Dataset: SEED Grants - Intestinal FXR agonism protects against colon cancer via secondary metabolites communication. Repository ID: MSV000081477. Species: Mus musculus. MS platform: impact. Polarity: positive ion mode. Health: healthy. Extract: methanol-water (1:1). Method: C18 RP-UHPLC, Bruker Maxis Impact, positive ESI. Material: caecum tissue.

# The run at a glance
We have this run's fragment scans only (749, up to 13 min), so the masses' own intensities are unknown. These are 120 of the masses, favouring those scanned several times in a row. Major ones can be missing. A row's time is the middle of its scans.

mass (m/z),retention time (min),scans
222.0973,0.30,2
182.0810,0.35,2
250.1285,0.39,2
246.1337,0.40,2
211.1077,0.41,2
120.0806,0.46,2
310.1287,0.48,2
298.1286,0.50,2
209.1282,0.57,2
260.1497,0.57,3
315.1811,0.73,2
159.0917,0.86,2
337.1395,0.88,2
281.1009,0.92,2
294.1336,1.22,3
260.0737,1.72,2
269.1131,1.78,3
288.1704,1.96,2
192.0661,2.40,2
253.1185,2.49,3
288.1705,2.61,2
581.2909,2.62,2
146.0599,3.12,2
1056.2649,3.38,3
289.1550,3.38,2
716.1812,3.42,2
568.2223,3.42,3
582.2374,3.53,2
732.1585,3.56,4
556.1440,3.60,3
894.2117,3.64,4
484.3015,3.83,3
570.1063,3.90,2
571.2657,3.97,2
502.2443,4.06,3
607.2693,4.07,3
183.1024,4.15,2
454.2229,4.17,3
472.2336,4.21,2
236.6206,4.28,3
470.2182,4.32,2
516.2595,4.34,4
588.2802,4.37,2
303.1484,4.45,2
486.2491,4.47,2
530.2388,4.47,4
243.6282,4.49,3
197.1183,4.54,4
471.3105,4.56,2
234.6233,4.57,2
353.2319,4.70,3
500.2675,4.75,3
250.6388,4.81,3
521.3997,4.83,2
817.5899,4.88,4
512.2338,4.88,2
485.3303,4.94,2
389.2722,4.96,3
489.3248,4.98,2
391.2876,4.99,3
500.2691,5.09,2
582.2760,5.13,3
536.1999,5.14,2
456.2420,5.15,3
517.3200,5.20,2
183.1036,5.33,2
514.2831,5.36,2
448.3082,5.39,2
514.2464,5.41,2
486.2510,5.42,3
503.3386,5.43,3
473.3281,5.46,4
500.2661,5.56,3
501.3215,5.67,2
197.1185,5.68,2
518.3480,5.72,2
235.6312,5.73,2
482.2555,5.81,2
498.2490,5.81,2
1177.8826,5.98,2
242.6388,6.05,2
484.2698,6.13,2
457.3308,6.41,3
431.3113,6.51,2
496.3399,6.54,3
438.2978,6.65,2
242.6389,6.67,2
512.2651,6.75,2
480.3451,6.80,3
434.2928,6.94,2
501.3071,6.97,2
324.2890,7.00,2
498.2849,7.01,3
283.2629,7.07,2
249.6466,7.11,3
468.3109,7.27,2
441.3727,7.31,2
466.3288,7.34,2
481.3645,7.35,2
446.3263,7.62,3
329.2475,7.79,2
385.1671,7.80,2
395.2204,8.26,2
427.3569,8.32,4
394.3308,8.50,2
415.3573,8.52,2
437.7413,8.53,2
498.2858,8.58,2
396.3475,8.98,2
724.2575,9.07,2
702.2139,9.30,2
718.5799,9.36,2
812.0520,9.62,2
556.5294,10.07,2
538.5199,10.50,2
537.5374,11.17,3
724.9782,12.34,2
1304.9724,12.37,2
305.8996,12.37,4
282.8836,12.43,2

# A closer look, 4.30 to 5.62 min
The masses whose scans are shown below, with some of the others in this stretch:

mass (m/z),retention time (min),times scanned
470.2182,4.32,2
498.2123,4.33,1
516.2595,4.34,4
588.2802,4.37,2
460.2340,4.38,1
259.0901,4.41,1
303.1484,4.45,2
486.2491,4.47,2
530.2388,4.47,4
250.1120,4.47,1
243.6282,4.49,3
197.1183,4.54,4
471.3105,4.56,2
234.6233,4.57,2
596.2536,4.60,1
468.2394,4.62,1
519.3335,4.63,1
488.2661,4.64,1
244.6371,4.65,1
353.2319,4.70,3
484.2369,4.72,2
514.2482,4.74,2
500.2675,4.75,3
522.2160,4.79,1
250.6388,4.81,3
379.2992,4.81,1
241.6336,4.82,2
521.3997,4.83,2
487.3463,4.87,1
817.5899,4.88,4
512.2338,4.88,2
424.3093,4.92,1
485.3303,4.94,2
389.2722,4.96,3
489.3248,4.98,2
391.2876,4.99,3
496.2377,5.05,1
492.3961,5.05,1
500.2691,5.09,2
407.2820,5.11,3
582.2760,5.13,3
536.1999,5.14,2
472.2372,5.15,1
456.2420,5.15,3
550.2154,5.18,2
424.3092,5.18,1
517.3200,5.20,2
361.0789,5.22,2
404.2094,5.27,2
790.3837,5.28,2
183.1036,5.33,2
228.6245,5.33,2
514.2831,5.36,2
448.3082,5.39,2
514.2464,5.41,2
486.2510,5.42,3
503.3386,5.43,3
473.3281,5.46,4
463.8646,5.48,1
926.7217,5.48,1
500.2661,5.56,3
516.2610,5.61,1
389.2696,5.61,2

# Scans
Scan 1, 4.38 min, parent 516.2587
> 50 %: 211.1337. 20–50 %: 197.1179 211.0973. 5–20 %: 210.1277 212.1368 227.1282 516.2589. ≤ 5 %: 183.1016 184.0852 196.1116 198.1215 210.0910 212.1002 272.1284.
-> Best ion formula, uncertain: C28H38NO8+. This scan alone may not settle the call.

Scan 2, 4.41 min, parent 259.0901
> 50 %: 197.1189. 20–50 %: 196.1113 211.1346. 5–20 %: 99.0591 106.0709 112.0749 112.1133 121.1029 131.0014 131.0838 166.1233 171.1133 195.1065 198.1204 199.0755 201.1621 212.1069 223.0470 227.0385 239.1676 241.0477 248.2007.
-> No formula scored well. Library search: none.

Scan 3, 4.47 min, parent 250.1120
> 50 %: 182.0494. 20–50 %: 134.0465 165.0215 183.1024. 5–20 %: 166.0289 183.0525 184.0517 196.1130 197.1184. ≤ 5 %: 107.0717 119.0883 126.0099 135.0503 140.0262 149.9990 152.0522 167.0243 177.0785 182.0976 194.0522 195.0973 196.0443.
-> C11H16N5S+; most likely C11H15N5S as [M+H]+. No structure assigned. This scan alone may not settle the call.
Peaks: 134.0465 = C5H4N5+ | 152.0522 = C8H10NS+ loss of C3H6N4 | 182.0494 = C6H8N5S+ loss of C5H8
Chance of each structure for C11H15N5S [M+H]+: N-(3-methylbut-2-enyl)-2-methylsulfanyl-7H-purin-6-amine, CSc1nc(NCC=C(C)C)c2[nH]cnc2n1 (13%) | other (87%)

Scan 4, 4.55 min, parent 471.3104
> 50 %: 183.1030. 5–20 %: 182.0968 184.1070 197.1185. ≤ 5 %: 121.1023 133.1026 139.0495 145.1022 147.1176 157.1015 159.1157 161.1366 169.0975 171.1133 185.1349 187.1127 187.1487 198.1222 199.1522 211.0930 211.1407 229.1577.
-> Composition C29H43O5+; not identified further. This scan alone may not settle the call.

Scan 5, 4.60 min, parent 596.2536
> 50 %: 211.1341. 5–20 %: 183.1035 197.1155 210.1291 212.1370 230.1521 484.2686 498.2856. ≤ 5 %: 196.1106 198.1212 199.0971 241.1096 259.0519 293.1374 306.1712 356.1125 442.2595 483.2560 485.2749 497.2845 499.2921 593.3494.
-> Best ion formula, uncertain: C26H46NO10S2+. This scan alone may not settle the call.

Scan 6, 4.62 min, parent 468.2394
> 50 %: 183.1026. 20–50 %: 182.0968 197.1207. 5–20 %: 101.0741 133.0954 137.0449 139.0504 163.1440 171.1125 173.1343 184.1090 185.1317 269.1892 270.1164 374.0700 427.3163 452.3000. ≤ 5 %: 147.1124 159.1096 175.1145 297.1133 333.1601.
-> Low-mass fragments fit 171.1125 C8H15N2O2+, 163.1440 C7H19N2O2+, 139.0504 C6H7N2O2+. No formula scored well. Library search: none.

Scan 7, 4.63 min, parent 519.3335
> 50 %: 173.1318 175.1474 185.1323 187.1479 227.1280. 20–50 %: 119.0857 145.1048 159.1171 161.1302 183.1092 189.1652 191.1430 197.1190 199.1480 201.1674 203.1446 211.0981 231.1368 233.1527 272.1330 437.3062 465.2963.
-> Best ion formula, uncertain: C30H47O7+. This scan alone may not settle the call.
Peaks: 119.0857 = C9H11+ | 159.1171 = C12H15+ | 173.1318 = C13H17+ | 175.1474 = C13H19+ | 185.1323 = C14H17+ | 187.1479 = C14H19+ | 191.1430 = C13H19O+ | 199.1480 = C15H19+ | 227.1280 = C12H19O4+ | 231.1368 = C15H19O2+ | 233.1527 = C15H21O2+ | 437.3062 = C29H41O3+

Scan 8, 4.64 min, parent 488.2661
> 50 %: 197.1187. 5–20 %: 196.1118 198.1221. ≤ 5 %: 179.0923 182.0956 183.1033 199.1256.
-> Best ion formula, uncertain: C27H38NO7+. This scan alone may not settle the call.

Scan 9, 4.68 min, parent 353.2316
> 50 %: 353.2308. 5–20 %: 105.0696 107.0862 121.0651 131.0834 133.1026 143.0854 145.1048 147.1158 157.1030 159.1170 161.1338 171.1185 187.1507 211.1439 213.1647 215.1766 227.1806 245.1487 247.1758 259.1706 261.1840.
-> Best ion formula, uncertain: C20H33O5+.

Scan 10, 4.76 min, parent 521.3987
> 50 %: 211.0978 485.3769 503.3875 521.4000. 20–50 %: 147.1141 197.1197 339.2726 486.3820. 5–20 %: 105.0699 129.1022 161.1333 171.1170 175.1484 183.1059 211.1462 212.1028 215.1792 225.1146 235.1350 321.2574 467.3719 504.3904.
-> Neutral losses: H2O to 503.3875, 2 H2O to 485.3769. Low-mass fragments fit 171.1170 C13H15+, 129.1022 C6H13N2O+, 105.0699 C8H9+. No formula scored well. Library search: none.

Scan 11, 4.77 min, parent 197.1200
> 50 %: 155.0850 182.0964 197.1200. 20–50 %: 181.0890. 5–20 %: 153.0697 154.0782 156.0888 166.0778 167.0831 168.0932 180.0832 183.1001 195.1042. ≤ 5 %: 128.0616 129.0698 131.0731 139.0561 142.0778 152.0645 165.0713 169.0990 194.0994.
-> Neutral losses: CH5N to 166.0778. Low-mass fragments fit 155.0850 C12H11+. No formula scored well. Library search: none.

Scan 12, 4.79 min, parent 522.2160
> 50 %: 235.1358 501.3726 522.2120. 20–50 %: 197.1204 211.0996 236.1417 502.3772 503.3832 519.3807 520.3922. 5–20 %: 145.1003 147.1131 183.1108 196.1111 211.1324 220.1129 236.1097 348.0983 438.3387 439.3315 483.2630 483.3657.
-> Low-mass fragments fit 147.1131 C6H15N2O2+. No formula scored well. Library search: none.

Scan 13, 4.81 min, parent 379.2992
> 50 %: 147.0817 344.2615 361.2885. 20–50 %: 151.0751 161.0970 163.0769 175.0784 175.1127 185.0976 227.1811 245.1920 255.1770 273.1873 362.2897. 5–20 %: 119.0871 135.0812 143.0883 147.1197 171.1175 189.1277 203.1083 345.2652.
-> Neutral losses: H2O to 361.2885, H2O + NH3 to 344.2615. No formula scored well. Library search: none.

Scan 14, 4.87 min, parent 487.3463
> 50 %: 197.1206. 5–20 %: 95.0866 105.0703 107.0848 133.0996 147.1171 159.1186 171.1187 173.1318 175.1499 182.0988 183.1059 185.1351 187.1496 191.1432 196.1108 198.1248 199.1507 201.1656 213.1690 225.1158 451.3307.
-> Low-mass fragments fit 173.1318 C13H17+, 147.1171 C11H15+, 107.0848 C8H11+, 105.0703 C8H9+. No formula scored well. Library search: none.

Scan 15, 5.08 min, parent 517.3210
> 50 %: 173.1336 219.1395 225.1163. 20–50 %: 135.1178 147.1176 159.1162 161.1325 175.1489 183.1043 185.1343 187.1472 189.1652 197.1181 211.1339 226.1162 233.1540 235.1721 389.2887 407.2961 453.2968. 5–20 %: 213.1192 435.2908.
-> Low-mass fragments fit 161.1325 C12H17+, 159.1162 C12H15+. No formula scored well. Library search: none.

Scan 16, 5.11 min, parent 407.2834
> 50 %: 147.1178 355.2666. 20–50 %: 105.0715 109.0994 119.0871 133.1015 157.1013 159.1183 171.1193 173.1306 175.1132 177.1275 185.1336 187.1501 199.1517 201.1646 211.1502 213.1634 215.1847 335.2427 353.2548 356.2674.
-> Low-mass fragments fit 157.1013 C12H13+, 133.1015 C10H13+. No formula scored well. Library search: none.

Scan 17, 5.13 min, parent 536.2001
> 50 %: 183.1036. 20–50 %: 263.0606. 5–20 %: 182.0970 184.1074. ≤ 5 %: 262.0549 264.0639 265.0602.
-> Candidate ion formulas, none certain: C26H31N3NaO8+, score 0.43. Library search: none.

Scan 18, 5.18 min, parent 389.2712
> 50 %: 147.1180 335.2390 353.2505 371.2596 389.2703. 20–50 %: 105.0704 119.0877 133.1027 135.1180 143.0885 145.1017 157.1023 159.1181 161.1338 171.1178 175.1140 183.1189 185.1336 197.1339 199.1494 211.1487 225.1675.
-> Neutral losses: H2O to 371.2596, 2 H2O to 353.2505, 3 H2O to 335.2390. Low-mass fragments fit 145.1017 C11H13+, 105.0704 C8H9+. No formula scored well. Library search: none.

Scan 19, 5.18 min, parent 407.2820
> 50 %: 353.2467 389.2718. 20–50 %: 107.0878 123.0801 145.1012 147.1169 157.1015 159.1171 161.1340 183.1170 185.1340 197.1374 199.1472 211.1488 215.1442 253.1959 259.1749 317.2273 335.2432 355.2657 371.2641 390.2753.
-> Neutral losses: H2O to 389.2718. Low-mass fragments fit 159.1171 C12H15+, 157.1015 C12H13+, 147.1169 C11H15+, 145.1012 C11H13+, 123.0801 C8H11O+. No formula scored well. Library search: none.

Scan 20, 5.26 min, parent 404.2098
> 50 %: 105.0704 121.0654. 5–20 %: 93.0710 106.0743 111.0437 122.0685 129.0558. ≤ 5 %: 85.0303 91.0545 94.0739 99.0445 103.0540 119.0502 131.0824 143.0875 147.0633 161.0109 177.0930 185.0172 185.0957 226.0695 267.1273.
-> Best ion formula, uncertain: C23H26N5O2+. This scan alone may not settle the call.
Peaks: 105.0704 = C8H9+ | 111.0437 = C6H7O2+ | 121.0654 = C8H9O+

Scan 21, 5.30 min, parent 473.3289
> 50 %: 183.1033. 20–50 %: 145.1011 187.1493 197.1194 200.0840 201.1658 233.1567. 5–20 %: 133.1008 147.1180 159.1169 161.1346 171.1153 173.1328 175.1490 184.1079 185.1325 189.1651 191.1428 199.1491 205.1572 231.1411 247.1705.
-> Low-mass fragments fit 173.1328 C13H17+, 159.1169 C12H15+, 145.1011 C11H13+, 133.1008 C10H13+. No formula scored well. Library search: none.

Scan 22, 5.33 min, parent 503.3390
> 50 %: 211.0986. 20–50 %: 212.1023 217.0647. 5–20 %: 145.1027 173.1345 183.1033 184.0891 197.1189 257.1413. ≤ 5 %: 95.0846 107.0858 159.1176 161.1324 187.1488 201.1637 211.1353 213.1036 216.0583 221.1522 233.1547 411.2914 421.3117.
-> Best ion formula, uncertain: C30H47O6+. This scan alone may not settle the call. Much of the strong signal is not assigned to this ion.

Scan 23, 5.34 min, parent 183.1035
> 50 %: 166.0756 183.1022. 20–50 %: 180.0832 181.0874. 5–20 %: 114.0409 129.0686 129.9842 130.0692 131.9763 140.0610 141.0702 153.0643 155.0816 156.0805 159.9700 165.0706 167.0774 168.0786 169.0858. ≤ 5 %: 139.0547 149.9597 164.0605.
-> Low-mass fragments fit 156.0805 C11H10N+, 141.0702 C11H9+, 139.0547 C11H7+. No formula scored well. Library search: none.

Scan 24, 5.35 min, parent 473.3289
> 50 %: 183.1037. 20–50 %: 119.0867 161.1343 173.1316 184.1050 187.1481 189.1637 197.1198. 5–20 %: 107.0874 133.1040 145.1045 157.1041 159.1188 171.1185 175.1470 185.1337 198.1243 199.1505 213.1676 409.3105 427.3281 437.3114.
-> Low-mass fragments fit 173.1316 C13H17+. No formula scored well. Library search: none.

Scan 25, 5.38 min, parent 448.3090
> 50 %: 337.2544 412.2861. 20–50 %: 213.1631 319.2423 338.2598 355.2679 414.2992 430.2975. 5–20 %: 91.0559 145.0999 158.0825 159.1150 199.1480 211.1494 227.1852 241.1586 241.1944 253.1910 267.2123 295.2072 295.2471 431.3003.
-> Neutral losses: H2O to 430.2975. No formula scored well. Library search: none.

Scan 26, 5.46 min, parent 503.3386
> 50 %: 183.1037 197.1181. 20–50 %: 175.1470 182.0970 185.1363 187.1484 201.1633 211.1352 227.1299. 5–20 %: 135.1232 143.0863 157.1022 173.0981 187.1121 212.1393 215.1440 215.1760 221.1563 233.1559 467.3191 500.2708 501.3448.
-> Best ion formula, uncertain: C30H47O6+. This scan alone may not settle the call. Much of the strong signal is not assigned to this ion.

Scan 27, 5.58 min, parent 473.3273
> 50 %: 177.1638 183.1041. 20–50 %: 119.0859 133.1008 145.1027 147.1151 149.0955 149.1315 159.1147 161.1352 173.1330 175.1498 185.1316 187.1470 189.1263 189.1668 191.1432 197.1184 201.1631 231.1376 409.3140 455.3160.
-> Composition C29H45O5+; not identified further. This scan alone may not settle the call.

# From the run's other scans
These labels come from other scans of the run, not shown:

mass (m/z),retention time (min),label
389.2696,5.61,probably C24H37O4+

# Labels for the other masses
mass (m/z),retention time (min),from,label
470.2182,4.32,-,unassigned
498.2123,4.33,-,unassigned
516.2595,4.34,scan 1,tentatively C28H38NO8+
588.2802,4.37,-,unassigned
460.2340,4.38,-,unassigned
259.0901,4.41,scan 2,unassigned
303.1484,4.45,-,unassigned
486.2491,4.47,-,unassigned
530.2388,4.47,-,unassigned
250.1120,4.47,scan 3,probably C11H15N5S [M+H]+
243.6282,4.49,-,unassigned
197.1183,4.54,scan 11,unassigned
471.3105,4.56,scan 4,probably C29H43O5+
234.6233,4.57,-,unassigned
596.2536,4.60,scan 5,tentatively C26H46NO10S2+
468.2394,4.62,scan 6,unassigned
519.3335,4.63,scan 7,tentatively C30H47O7+
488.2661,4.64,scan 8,tentatively C27H38NO7+
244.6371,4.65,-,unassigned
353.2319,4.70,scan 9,tentatively C20H33O5+
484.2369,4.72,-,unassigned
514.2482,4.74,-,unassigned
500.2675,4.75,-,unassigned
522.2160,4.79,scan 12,unassigned
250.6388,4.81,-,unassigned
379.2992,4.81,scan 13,unassigned
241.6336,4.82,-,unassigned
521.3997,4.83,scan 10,unassigned
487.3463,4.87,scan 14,unassigned
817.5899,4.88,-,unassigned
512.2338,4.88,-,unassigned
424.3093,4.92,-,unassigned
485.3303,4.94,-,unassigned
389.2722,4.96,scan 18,unassigned
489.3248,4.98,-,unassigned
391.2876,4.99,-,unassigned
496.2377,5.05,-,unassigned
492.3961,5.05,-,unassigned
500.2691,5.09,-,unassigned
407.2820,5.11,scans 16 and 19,unassigned
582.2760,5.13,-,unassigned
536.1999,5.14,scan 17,unassigned
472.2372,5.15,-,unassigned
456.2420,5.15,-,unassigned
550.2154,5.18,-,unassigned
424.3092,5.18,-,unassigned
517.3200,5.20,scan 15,unassigned
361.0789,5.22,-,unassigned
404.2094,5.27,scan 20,tentatively C23H26N5O2+
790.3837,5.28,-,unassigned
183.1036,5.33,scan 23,unassigned
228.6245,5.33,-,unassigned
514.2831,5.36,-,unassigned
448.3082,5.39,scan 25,unassigned
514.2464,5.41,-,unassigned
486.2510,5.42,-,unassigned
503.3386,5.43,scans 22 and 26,tentatively C30H47O6+ (the spectrum may be mixed)
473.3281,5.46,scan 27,probably C29H45O5+
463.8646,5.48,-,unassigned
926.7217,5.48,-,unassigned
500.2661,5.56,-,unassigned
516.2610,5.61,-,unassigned